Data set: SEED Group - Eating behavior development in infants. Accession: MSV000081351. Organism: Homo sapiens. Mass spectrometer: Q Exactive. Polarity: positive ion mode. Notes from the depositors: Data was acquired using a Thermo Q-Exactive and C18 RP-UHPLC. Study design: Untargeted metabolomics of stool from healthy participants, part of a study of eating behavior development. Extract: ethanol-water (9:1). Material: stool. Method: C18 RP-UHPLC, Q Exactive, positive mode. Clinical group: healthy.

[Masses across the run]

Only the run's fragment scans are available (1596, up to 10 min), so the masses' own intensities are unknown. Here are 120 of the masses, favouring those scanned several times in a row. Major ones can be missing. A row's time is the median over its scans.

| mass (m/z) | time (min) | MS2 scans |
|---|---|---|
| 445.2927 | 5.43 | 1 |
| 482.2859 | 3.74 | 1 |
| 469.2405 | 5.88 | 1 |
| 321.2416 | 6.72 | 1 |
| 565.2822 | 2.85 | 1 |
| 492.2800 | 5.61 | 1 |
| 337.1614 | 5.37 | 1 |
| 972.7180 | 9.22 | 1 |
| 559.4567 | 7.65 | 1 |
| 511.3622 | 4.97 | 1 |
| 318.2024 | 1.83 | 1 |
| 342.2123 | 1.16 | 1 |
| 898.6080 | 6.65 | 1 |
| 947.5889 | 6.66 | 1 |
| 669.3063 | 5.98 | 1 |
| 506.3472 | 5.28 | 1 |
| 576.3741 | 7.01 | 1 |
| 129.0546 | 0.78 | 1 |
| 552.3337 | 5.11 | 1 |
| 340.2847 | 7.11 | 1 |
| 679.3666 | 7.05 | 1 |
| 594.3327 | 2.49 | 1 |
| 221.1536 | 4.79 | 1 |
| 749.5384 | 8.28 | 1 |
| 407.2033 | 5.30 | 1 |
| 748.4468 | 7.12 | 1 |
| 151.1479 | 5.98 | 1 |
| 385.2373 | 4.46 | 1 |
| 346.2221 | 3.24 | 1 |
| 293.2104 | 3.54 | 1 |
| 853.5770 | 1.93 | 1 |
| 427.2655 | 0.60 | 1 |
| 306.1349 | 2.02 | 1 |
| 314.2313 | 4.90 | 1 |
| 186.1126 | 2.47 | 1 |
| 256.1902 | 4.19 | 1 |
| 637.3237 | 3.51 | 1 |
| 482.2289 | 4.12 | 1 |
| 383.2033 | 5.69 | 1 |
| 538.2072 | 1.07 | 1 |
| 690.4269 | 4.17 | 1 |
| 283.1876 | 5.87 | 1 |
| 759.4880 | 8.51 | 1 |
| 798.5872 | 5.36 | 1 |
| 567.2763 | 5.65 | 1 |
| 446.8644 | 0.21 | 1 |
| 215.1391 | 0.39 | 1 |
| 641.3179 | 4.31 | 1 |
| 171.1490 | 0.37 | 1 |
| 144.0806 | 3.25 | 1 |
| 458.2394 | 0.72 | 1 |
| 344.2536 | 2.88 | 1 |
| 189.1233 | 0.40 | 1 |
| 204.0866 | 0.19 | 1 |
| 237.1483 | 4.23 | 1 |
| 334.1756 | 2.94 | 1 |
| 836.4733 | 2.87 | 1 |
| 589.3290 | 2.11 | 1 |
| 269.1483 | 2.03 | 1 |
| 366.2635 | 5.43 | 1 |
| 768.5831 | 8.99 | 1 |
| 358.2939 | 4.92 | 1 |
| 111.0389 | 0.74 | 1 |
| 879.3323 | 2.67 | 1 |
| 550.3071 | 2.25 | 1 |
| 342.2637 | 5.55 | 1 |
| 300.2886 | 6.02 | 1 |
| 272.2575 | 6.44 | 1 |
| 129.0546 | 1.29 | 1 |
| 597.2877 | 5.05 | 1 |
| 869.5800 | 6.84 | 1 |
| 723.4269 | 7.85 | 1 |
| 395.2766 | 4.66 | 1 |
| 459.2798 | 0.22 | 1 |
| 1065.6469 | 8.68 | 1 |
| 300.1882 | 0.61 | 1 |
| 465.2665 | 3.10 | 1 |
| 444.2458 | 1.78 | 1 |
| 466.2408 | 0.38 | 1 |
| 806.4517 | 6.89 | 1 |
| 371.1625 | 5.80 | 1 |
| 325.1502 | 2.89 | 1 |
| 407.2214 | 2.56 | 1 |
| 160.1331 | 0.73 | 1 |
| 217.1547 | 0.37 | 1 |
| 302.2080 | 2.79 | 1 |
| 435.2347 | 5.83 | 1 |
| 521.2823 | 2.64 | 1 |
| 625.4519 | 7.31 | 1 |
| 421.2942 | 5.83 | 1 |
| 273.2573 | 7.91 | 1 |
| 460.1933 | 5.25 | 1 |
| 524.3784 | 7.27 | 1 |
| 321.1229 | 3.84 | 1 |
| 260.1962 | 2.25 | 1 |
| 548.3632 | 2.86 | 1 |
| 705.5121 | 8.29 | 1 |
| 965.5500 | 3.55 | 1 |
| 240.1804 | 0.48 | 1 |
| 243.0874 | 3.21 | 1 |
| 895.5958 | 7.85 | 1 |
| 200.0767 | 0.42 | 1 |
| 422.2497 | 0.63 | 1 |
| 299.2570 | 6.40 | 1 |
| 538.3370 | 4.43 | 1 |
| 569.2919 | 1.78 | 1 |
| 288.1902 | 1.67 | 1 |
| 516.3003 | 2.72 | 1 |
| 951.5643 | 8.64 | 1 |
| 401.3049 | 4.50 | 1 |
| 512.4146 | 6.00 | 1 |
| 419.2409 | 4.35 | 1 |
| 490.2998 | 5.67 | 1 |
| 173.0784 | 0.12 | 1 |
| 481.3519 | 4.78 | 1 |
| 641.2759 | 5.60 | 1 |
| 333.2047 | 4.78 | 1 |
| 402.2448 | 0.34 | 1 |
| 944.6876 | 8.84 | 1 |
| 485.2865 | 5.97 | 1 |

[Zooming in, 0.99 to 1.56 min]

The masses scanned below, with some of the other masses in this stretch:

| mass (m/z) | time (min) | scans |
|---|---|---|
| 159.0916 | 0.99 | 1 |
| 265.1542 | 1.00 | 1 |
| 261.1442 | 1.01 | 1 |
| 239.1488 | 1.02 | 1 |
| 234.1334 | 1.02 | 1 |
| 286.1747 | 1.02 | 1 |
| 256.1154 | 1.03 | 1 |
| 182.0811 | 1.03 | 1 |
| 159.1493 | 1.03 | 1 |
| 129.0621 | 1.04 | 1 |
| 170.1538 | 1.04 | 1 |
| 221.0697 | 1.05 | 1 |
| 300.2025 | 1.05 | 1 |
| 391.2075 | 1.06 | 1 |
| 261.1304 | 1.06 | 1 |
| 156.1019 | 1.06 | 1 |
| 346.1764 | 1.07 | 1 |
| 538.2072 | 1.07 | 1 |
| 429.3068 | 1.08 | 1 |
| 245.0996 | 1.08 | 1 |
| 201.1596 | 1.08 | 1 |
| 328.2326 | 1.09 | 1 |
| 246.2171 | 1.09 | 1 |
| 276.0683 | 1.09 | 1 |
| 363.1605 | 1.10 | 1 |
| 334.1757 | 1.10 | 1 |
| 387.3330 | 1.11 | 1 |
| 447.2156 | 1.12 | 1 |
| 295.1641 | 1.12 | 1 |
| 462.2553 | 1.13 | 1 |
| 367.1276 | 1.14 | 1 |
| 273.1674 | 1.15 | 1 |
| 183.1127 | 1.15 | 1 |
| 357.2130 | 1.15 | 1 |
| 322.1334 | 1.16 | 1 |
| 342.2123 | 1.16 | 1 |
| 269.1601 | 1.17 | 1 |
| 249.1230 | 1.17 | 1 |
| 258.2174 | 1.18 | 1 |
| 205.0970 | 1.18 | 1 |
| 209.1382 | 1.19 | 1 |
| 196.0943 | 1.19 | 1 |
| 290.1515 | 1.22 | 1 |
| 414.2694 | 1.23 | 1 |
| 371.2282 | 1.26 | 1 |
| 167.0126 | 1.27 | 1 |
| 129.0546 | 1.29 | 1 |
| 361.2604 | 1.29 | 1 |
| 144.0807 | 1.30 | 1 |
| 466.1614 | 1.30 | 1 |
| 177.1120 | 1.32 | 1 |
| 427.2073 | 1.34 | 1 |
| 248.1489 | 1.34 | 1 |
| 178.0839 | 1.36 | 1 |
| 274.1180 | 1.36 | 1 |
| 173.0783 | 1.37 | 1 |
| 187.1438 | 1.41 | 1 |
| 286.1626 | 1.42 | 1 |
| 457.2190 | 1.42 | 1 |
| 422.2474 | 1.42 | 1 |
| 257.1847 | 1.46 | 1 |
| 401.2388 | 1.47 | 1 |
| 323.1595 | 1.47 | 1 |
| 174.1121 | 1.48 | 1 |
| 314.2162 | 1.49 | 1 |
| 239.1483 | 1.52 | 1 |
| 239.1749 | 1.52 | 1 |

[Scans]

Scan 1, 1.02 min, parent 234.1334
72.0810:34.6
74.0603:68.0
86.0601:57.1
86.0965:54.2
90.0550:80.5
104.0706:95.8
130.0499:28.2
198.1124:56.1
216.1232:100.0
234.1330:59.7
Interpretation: Tentatively Hopantenic acid, CC(C)(CO)C(O)C(=O)NCCCC(=O)O or a related isomer (C10H19NO5, [M+H]+). Estimated probability 0.60.
Annotated peaks: 72.0810 = C4H10N+; 74.0603 = C3H8NO+; 86.0601 = C4H8NO+; 86.0965 = C5H12N+; 90.0550 = C3H8NO2+; 104.0706 = C4H10NO2+; 130.0499 = C5H8NO3+; 198.1124 = C10H16NO3+ (loss of 2 H2O); 216.1232 = C10H18NO4+ (loss of H2O); 234.1330 = C10H20NO5+ (precursor)
Ranked candidates for C10H19NO5 [M+H]+: Hopantenic acid, CC(C)(CO)C(O)C(=O)NCCCC(=O)O: 33%; CC(CNC(=O)C(O)C(C)(C)CO)C(=O)O: 29%; CC(CC(=O)O)NC(=O)C(O)C(C)(C)CO: 3%; something else: 35%

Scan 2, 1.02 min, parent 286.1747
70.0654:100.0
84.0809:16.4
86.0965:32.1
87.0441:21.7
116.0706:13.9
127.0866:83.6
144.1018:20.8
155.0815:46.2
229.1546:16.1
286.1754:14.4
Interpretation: Likely formula C13H23N3O4 ([M+H]+, ion C13H24N3O4+). Estimated probability 0.74.
Annotated peaks: 70.0654 = C4H8N+; 84.0809 = C5H10N+; 86.0965 = C5H12N+; 87.0441 = C4H7O2+; 116.0706 = C5H10NO2+; 127.0866 = C6H11N2O+; 144.1018 = C7H14NO2+; 155.0815 = C7H11N2O2+; 229.1546 = C11H21N2O3+ (loss of C2H3NO); 286.1754 = C13H24N3O4+ (precursor)

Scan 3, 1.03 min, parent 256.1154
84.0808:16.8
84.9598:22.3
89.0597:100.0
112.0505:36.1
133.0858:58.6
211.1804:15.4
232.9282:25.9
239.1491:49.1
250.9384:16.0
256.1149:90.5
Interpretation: Appears at about the same time as scan 1, and together they fit one molecule, C10H19NO5, as [M+H]+ there and [M+Na]+ here. The ion is then C10H19NNaO5+.
Annotated peaks: 84.0808 = C5H10N+; 89.0597 = C4H9O2+; 256.1149 = C10H19NNaO5+ (precursor)
Ranked candidates for C10H19NO5 [M+Na]+: Hopantenic acid, CC(C)(CO)C(O)C(=O)NCCCC(=O)O: 28%; CC(CNC(=O)C(O)C(C)(C)CO)C(=O)O: 8%; something else: 64%

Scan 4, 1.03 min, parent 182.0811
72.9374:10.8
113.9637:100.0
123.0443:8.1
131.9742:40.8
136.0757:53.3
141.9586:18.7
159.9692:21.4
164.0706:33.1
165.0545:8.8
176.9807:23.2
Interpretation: Ion formula C9H12NO3+; adduct and structure open. Some main peaks are unassigned, so the spectrum may be mixed.

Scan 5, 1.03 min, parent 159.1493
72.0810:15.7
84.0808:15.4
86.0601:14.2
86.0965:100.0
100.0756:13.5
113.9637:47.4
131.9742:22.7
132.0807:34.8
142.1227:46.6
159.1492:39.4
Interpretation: Ion formula C8H19N2O+; adduct and structure open. Possibly formed in the source. Estimated probability 1.00.
Annotated peaks: 72.0810 = C4H10N+ (loss of C4H9NO); 84.0808 = C5H10N+ (loss of C3H9NO); 86.0601 = C4H8NO+ (loss of C4H11N); 86.0965 = C5H12N+ (loss of C3H7NO); 100.0756 = C5H10NO+ (loss of C3H9N); 142.1227 = C8H16NO+ (loss of NH3); 159.1492 = C8H19N2O+ (precursor)

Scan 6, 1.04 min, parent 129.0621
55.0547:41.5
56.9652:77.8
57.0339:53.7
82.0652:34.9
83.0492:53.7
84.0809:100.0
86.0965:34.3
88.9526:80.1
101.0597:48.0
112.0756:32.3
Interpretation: Fragments with one fitting formula: 84.0809 C5H10N+, 82.0652 C5H8N+, 55.0547 C4H7+. Possible markers: 84.0809 (lysine or pipecolate immonium). No formula scored well. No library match.

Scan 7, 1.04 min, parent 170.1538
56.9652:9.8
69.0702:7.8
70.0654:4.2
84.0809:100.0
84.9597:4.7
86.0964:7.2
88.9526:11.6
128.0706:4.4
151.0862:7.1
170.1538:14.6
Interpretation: Likely formula C10H19NO ([M+H]+, ion C10H20NO+). Estimated probability 0.78.
Annotated peaks: 69.0702 = C5H9+; 70.0654 = C4H8N+; 84.0809 = C5H10N+ (loss of C5H10O); 86.0964 = C5H12N+ (loss of C5H8O); 170.1538 = C10H20NO+ (precursor)

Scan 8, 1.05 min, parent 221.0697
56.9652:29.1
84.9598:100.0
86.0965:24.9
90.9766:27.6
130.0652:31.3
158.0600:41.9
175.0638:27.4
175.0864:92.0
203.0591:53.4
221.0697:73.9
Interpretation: Reads as calcium adduct ion (CaC7H17O5+). This scan alone may not settle the call. Estimated probability 0.73.

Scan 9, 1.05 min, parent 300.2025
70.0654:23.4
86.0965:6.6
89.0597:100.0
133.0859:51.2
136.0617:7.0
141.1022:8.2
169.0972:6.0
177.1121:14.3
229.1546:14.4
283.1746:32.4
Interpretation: Ion formula C12H30NO7+; adduct and structure open. Estimated probability 1.00. Likely class: Organooxygen compounds.
Annotated peaks: 89.0597 = C4H9O2+; 283.1746 = C12H27O7+ (loss of NH3)

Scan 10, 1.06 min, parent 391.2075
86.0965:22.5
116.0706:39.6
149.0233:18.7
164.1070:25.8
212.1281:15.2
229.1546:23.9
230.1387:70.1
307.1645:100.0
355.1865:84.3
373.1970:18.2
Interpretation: Likely formula C17H30N2O8 ([M+H]+, ion C17H31N2O8+). Estimated probability 0.98. Likely class: Carboxylic acids and derivatives.
Annotated peaks: 86.0965 = C5H12N+; 116.0706 = C5H10NO2+; 149.0233 = C8H5O3+; 164.1070 = C10H14NO+; 212.1281 = C11H18NO3+; 229.1546 = C11H21N2O3+; 230.1387 = C11H20NO4+; 307.1645 = C16H23N2O4+; 355.1865 = C17H27N2O6+ (loss of 2 H2O); 373.1970 = C17H29N2O7+ (loss of H2O)
Ranked candidates for C17H30N2O8 [M+H]+: CC(C)CC(NCC(=O)C(O)C(O)C(O)CO)C(=O)N1CCCC1C(=O)O (in silico): 15%; something else: 85%

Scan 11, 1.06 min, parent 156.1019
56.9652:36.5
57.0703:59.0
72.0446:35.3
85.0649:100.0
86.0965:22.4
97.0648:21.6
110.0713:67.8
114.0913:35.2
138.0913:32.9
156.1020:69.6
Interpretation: Ion formula C8H14NO2+; adduct and structure open. Estimated probability 0.99.
Annotated peaks: 57.0703 = C4H9+ (loss of C4H5NO2); 72.0446 = C3H6NO+ (loss of C5H8O); 85.0649 = C5H9O+ (loss of C3H5NO); 86.0965 = C5H12N+ (loss of C3H2O2); 97.0648 = C6H9O+ (loss of C2H5NO); 114.0913 = C6H12NO+ (loss of C2H2O); 138.0913 = C8H12NO+ (loss of H2O); 156.1020 = C8H14NO2+ (precursor)

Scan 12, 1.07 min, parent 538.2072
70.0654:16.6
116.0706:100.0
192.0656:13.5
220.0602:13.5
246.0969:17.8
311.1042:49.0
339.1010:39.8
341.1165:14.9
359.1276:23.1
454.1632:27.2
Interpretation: Likely formula C21H35N3O11S ([M+H]+, ion C21H36N3O11S+). Estimated probability 0.92.
Annotated peaks: 70.0654 = C4H8N+; 116.0706 = C5H10NO2+; 192.0656 = C10H10NO3+; 220.0602 = C11H10NO4+; 246.0969 = C10H16NO6+; 341.1165 = C15H21N2O5S+; 359.1276 = C15H23N2O6S+; 454.1632 = C20H28N3O7S+
Ranked candidates for C21H35N3O11S [M+H]+: CSCCC(NC(=O)C(CCC(=O)O)NCC(=O)C(O)C(O)C(O)CO)C(=O)N1CCCC1C(=O)O (in silico): 21%; something else: 79%

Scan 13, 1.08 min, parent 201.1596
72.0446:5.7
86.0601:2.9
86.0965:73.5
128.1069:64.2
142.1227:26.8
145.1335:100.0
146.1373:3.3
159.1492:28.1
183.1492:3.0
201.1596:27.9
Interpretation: [M+H]+ of C10H20N2O2; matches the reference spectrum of C(C)(=O)NCCCCCNC(=O)CC. Regioisomers cannot be ruled out by MS2.
Annotated peaks: 72.0446 = C3H6NO+; 86.0601 = C4H8NO+; 86.0965 = C5H12N+; 128.1069 = C7H14NO+ (loss of C3H7NO); 142.1227 = C8H16NO+ (loss of C2H5NO); 145.1335 = C7H17N2O+ (loss of C3H4O); 159.1492 = C8H19N2O+ (loss of C2H2O); 183.1492 = C10H19N2O+ (loss of H2O); 201.1596 = C10H21N2O2+ (precursor)

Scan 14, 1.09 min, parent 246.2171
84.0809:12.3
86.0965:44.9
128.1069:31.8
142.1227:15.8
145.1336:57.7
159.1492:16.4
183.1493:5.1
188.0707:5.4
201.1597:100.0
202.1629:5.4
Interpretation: Ion formula C12H28N3O2+; adduct and structure open. Estimated probability 1.00.
Annotated peaks: 84.0809 = C5H10N+; 86.0965 = C5H12N+; 128.1069 = C7H14NO+; 142.1227 = C8H16NO+; 145.1336 = C7H17N2O+; 159.1492 = C8H19N2O+ (loss of C4H9NO); 183.1493 = C10H19N2O+; 201.1597 = C10H21N2O2+ (loss of C2H7N)

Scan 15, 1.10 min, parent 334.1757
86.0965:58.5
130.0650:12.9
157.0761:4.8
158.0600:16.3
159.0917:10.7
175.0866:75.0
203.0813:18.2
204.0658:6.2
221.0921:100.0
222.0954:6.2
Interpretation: Likely formula C17H23N3O4 ([M+H]+, ion C17H24N3O4+). Estimated probability 0.97. Likely class: Carboxylic acids and derivatives.
Annotated peaks: 86.0965 = C5H12N+; 130.0650 = C9H8N+; 157.0761 = C10H9N2+; 158.0600 = C10H8NO+; 159.0917 = C10H11N2+; 175.0866 = C10H11N2O+; 203.0813 = C11H11N2O2+; 204.0658 = C11H10NO3+; 221.0921 = C11H13N2O3+
Ranked candidates for C17H23N3O4 [M+H]+: CC(C)CC(N)C(=O)NC(CC1C(=O)Nc2ccccc21)C(=O)O (in silico): 11%; something else: 89%

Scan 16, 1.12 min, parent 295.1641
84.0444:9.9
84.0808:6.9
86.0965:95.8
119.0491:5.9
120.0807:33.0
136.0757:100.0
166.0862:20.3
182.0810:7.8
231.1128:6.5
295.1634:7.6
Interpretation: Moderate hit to H-Tyr-Leu-OH, CC(C)CC(NC(=O)C(N)Cc1ccc(O)cc1)C(=O)O; C15H22N2O4 as [M+H]+. The formula is firmer than the structure.
Annotated peaks: 84.0444 = C4H6NO+; 84.0808 = C5H10N+; 86.0965 = C5H12N+; 119.0491 = C8H7O+; 120.0807 = C8H10N+; 136.0757 = C8H10NO+; 166.0862 = C9H12NO2+; 295.1634 = C15H23N2O4+ (precursor)

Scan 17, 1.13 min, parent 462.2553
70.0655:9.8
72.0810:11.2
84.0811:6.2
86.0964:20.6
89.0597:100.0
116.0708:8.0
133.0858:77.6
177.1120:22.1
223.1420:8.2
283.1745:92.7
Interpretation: Ion formula C18H40NO12+; adduct and structure open. Estimated probability 0.99. Likely class: Organooxygen compounds.
Annotated peaks: 89.0597 = C4H9O2+; 177.1120 = C8H17O4+; 283.1745 = C12H27O7+

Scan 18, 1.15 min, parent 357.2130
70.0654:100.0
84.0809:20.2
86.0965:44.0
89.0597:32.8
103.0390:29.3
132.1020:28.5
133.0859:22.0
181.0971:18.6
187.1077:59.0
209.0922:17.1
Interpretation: Likely formula C16H28N4O5 ([M+H]+, ion C16H29N4O5+). Estimated probability 0.94.
Annotated peaks: 70.0654 = C4H8N+; 84.0809 = C5H10N+; 86.0965 = C5H12N+; 89.0597 = C4H9O2+; 103.0390 = C4H7O3+; 132.1020 = C6H14NO2+; 181.0971 = C9H13N2O2+; 187.1077 = C8H15N2O3+; 209.0922 = C10H13N2O3+

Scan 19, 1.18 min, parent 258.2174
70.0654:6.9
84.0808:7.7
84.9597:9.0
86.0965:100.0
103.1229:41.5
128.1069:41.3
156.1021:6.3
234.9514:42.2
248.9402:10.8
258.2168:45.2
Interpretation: Likely formula C13H27N3O2 ([M+H]+, ion C13H28N3O2+). Estimated probability 0.89. Likely class: Carboxylic acids and derivatives.
Annotated peaks: 70.0654 = C4H8N+; 84.0808 = C5H10N+; 86.0965 = C5H12N+; 103.1229 = C5H15N2+; 128.1069 = C7H14NO+; 156.1021 = C8H14NO2+; 258.2168 = C13H28N3O2+ (precursor)
Ranked candidates for C13H27N3O2 [M+H]+: CCC(C)C(N)C(=O)NCCCCCNC(C)=O (in silico): 19%; CC(=O)NCCCCCNC(=O)C(N)CC(C)C (in silico): 3%; something else: 78%

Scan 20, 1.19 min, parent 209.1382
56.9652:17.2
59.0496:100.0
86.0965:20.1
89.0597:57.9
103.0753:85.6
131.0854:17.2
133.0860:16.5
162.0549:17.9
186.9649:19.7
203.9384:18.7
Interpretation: Fragments with one fitting formula: 103.0753 C5H11O2+, 89.0597 C4H9O2+, 86.0965 C5H12N+, 59.0496 C3H7O+. Possible markers: 89.0597 (polyethylene glycol unit), 86.0965 (leucine or isoleucine immonium). No formula scored well. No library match.

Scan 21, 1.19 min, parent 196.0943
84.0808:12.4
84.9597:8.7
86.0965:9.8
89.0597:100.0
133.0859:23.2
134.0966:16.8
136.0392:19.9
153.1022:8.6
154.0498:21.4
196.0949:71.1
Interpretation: Likely formula C8H15NO3 ([M+Na]+, ion C8H15NNaO3+). Estimated probability 0.88. Likely class: Carboxylic acids and derivatives. Another ion of the same compound would help confirm this.
Annotated peaks: 84.0808 = C5H10N+; 86.0965 = C5H12N+; 89.0597 = C4H9O2+; 196.0949 = C8H15NNaO3+ (precursor)

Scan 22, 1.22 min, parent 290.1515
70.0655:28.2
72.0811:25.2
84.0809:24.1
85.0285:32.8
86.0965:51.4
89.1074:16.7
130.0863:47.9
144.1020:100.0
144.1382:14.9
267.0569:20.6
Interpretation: Fragments with one fitting formula: 144.1020 C7H14NO2+, 130.0863 C6H12NO2+, 89.1074 C4H13N2+, 86.0965 C5H12N+, 85.0285 C4H5O2+, 84.0809 C5H10N+, 72.0811 C4H10N+, 70.0655 C4H8N+. Possible markers: 86.0965 (leucine or isoleucine immonium), 84.0809 (lysine or pipecolate immonium), 70.0655 (proline immonium). No formula scored well. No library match.

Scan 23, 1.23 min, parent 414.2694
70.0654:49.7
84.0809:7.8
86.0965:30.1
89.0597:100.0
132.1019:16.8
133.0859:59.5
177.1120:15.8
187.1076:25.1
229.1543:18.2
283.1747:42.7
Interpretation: Fragments with one fitting formula: 132.1019 C6H14NO2+, 89.0597 C4H9O2+, 86.0965 C5H12N+, 84.0809 C5H10N+, 70.0654 C4H8N+. Possible markers: 89.0597 (polyethylene glycol unit), 86.0965 (leucine or isoleucine immonium), 70.0654 (proline immonium). Candidate ion formulas, none certain: C18H40NO9+, score 0.41. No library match.

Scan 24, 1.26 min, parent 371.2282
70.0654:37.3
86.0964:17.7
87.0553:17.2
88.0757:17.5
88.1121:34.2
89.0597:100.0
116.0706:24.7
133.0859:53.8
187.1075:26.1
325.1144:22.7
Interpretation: Fragments with one fitting formula: 116.0706 C5H10NO2+, 89.0597 C4H9O2+, 88.1121 C5H14N+, 88.0757 C4H10NO+, 87.0553 C3H7N2O+, 86.0964 C5H12N+, 70.0654 C4H8N+. Possible markers: 89.0597 (polyethylene glycol unit), 86.0964 (leucine or isoleucine immonium), 70.0654 (proline immonium). Candidate ion formulas, none certain: C17H31N4O5+, score 0.28. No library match.

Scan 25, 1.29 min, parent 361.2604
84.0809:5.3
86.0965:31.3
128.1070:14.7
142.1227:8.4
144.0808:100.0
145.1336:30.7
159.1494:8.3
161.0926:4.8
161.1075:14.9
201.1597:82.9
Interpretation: Fragments with one fitting formula: 161.1075 C10H13N2+, 159.1494 C8H19N2O+, 145.1336 C7H17N2O+, 144.0808 C10H10N+, 142.1227 C8H16NO+, 128.1070 C7H14NO+, 86.0965 C5H12N+, 84.0809 C5H10N+. Possible markers: 86.0965 (leucine or isoleucine immonium). No formula scored well. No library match.

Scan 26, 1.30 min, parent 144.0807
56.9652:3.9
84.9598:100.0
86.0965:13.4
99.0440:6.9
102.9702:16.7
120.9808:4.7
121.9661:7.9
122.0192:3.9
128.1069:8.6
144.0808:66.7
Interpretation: Ion formula probably C10H10N+. Some main peaks are unassigned, so the spectrum may be mixed.

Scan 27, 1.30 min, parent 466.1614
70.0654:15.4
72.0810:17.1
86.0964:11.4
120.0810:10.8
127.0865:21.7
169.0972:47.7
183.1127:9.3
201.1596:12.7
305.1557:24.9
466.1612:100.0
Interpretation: Fragments with one fitting formula: 120.0810 C8H10N+, 86.0964 C5H12N+, 72.0810 C4H10N+, 70.0654 C4H8N+. Possible markers: 120.0810 (phenylalanine immonium), 86.0964 (leucine or isoleucine immonium), 70.0654 (proline immonium). Candidate ion formulas, none certain: C19H29N3NaO7S+, score 0.11. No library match.

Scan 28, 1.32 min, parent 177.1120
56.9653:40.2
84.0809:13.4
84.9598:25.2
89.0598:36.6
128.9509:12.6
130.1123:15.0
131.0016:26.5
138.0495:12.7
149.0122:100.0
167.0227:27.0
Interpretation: Fragments with one fitting formula: 89.0598 C4H9O2+, 84.0809 C5H10N+. Possible markers: 89.0598 (polyethylene glycol unit). No formula scored well. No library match.

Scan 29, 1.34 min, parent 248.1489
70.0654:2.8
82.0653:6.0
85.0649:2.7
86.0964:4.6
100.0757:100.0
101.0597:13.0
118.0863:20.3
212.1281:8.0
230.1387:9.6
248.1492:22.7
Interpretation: Level 3: related to the [M+H]+ ion of Hopantenic acid, CC(C)(CO)C(O)C(=O)NCCCC(=O)O, with +CH2 (+14.0157 Da). That gives C11H21NO5 ([M+H]+). Likely change: one more CH2 (methylated form or homolog). The formula is firmer than the structure.
Annotated peaks: 85.0649 = C5H9O+; 100.0757 = C5H10NO+; 101.0597 = C5H9O2+; 118.0863 = C5H12NO2+; 212.1281 = C11H18NO3+ (loss of 2 H2O); 230.1387 = C11H20NO4+ (loss of H2O); 248.1492 = C11H22NO5+ (precursor)

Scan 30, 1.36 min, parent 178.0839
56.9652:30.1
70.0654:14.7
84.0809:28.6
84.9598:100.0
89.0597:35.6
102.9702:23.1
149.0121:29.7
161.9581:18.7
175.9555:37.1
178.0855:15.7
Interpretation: Ion formula C8H13NNaO2+; adduct and structure open. Another ion of the same compound would help confirm this. Some main peaks are unassigned, so the spectrum may be mixed.

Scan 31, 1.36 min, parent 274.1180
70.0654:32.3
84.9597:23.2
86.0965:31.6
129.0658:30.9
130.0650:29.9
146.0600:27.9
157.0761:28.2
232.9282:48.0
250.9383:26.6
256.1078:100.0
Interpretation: Likely formula C14H15N3O3 ([M+H]+, ion C14H16N3O3+). Estimated probability 0.94.
Annotated peaks: 70.0654 = C4H8N+; 129.0658 = C5H9N2O2+; 130.0650 = C9H8N+; 146.0600 = C9H8NO+; 157.0761 = C10H9N2+; 256.1078 = C14H14N3O2+ (loss of H2O)
Ranked candidates for C14H15N3O3 [M+H]+: CC1NC(=O)C2CC3(O)c4ccccc4NC3N2C1=O: 32%; something else: 68%

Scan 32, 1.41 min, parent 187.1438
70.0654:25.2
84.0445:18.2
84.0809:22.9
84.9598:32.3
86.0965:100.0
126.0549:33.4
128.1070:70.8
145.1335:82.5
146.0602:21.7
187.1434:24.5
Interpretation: [M+H]+ of C9H18N2O2. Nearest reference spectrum N-(5-acetamidopentyl)acetamide, CC(=O)NCCCCCNC(C)=O; the fit is partial, so an isomer is as likely.
Annotated peaks: 70.0654 = C4H8N+; 84.0445 = C4H6NO+; 84.0809 = C5H10N+; 86.0965 = C5H12N+; 128.1070 = C7H14NO+ (loss of C2H5NO); 145.1335 = C7H17N2O+ (loss of C2H2O); 187.1434 = C9H19N2O2+ (precursor)

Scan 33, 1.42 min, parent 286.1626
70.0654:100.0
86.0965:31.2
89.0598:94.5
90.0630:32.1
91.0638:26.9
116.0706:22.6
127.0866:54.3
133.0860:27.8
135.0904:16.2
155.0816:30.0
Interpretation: Fragments with one fitting formula: 127.0866 C6H11N2O+, 116.0706 C5H10NO2+, 89.0598 C4H9O2+, 86.0965 C5H12N+, 70.0654 C4H8N+. Possible markers: 89.0598 (polyethylene glycol unit), 86.0965 (leucine or isoleucine immonium), 70.0654 (proline immonium). No formula scored well. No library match.

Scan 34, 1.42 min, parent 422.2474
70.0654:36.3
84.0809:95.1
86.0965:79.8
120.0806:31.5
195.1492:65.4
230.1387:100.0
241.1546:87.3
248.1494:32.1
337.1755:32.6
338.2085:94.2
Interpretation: Likely formula C18H35N3O8 ([M+H]+, ion C18H36N3O8+). Estimated probability 0.90.
Annotated peaks: 70.0654 = C4H8N+; 84.0809 = C5H10N+; 86.0965 = C5H12N+; 120.0806 = C8H10N+; 195.1492 = C11H19N2O+; 230.1387 = C11H20NO4+; 241.1546 = C12H21N2O3+; 248.1494 = C11H22NO5+; 337.1755 = C17H25N2O5+; 338.2085 = C17H28N3O4+

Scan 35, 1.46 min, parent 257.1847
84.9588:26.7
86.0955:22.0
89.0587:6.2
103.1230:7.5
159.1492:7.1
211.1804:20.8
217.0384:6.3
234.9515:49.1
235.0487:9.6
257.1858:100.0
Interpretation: Mass differences fit CH2O2 to 211.1804. Fragments with one fitting formula: 159.1492 C8H19N2O+, 103.1230 C5H15N2+. No formula scored well. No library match.

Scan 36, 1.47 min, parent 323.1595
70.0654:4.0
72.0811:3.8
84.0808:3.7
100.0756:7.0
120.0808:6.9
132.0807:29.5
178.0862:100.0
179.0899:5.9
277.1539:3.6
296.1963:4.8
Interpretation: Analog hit: Phenylalanylvaline | CC(C)C(NC(=O)C(N)Cc1ccccc1)C(=O)O | [M+H]+ | delta +58.0055 | +C2H2O2. That gives C16H22N2O5 ([M+H]+). The formula is firmer than the structure.
Annotated peaks: 70.0654 = C4H8N+; 72.0811 = C4H10N+; 84.0808 = C5H10N+; 120.0808 = C8H10N+; 178.0862 = C10H12NO2+; 277.1539 = C15H21N2O3+ (loss of CH2O2)

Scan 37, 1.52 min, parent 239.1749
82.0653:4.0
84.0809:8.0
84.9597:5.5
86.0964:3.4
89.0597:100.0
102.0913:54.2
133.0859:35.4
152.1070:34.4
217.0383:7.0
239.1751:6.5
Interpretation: Ion formula probably C13H23N2O2+. Estimated probability 0.53.
Annotated peaks: 84.0809 = C5H10N+; 102.0913 = C5H12NO+; 152.1070 = C9H14NO+ (loss of C4H9NO); 239.1751 = C13H23N2O2+ (precursor)

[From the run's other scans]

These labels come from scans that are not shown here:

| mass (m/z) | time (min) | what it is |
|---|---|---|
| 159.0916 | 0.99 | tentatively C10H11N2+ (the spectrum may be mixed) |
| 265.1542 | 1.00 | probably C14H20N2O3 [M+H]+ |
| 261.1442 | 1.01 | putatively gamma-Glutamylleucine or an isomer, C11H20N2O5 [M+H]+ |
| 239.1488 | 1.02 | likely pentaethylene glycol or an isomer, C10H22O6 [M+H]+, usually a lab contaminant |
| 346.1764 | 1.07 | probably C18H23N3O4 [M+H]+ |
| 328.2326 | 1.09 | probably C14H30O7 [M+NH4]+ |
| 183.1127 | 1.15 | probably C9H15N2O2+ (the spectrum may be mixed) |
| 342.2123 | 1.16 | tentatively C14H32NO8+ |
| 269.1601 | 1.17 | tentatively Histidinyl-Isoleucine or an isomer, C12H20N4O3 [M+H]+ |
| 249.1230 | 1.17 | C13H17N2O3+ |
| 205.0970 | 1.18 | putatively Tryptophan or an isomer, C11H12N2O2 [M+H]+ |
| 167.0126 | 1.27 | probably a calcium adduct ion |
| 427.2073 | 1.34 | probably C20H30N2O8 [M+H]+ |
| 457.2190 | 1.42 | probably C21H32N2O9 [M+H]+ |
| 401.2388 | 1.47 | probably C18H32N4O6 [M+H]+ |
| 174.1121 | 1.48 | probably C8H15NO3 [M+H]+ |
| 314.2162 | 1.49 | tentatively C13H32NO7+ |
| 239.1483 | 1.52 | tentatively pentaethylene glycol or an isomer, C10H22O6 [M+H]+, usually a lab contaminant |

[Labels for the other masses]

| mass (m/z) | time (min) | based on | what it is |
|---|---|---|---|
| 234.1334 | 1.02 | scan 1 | tentatively Hopantenic acid or an isomer, C10H19NO5 [M+H]+ |
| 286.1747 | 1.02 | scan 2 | probably C13H23N3O4 [M+H]+ |
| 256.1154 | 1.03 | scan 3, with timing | probably [M+Na]+ of the molecule that gives 234.1334 (tentatively Hopantenic acid or an isomer) |
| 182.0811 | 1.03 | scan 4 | probably C9H12NO3+ (the spectrum may be mixed) |
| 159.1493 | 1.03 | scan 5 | C8H19N2O+ |
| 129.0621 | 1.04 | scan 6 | unknown |
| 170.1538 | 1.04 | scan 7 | probably C10H19NO [M+H]+ |
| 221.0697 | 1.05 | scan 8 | probably a calcium adduct ion |
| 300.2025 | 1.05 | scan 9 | C12H30NO7+ |
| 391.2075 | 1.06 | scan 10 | probably C17H30N2O8 [M+H]+ |
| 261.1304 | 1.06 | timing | probably [M+Na]+ of the molecule that gives 239.1488 (likely pentaethylene glycol or an isomer), usually a lab contaminant |
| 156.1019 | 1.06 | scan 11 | C8H14NO2+ |
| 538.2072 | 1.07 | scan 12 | probably C21H35N3O11S [M+H]+ |
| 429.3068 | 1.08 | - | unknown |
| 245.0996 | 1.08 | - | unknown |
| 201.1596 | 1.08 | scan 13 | putatively CCC(=O)NCCCCCNC(C)=O, C10H20N2O2 [M+H]+ |
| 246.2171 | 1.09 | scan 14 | C12H28N3O2+ |
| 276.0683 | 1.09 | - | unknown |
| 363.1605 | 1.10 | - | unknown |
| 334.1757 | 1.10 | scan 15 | probably C17H23N3O4 [M+H]+ |
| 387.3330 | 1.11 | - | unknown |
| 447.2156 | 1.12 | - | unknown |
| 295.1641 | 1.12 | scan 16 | tentatively H-Tyr-Leu-OH or an isomer, C15H22N2O4 [M+H]+ |
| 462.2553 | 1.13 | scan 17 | C18H40NO12+ |
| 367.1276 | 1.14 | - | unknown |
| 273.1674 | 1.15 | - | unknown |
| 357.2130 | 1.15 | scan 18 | probably C16H28N4O5 [M+H]+ |
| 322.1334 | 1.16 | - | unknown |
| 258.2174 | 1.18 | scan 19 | probably C13H27N3O2 [M+H]+ |
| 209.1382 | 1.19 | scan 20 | unknown |
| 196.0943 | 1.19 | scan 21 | probably C8H15NO3 [M+Na]+ |
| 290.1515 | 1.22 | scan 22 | unknown |
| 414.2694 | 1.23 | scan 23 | unknown |
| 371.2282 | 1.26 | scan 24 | unknown |
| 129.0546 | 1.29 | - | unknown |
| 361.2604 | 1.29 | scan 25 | unknown |
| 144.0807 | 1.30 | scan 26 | tentatively C10H10N+ (the spectrum may be mixed) |
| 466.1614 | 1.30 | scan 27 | unknown |
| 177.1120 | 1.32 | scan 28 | unknown |
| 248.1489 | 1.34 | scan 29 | probably C11H21NO5 [M+H]+ |
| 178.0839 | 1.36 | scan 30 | probably C8H13NNaO2+ (the spectrum may be mixed) |
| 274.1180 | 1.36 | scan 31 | probably C14H15N3O3 [M+H]+ |
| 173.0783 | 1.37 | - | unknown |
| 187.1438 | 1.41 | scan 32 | tentatively N-(5-acetamidopentyl)acetamide or an isomer, C9H18N2O2 [M+H]+ |
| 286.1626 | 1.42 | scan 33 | unknown |
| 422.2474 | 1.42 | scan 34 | probably C18H35N3O8 [M+H]+ |
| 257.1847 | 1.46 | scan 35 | unknown |
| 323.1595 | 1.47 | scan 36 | probably C16H22N2O5 [M+H]+ |
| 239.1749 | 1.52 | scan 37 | tentatively C13H23N2O2+ |

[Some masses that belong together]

- At 1.02 min, 2 masses probably come from one molecule, likely pentaethylene glycol or an isomer (C10H22O6), usually a lab contaminant: 239.1488 [M+H]+ and 261.1304 [M+Na]+.
- At 1.02 min, 2 masses probably come from one molecule, tentatively Hopantenic acid or an isomer (C10H19NO5): 234.1334 [M+H]+ and 256.1154 [M+Na]+.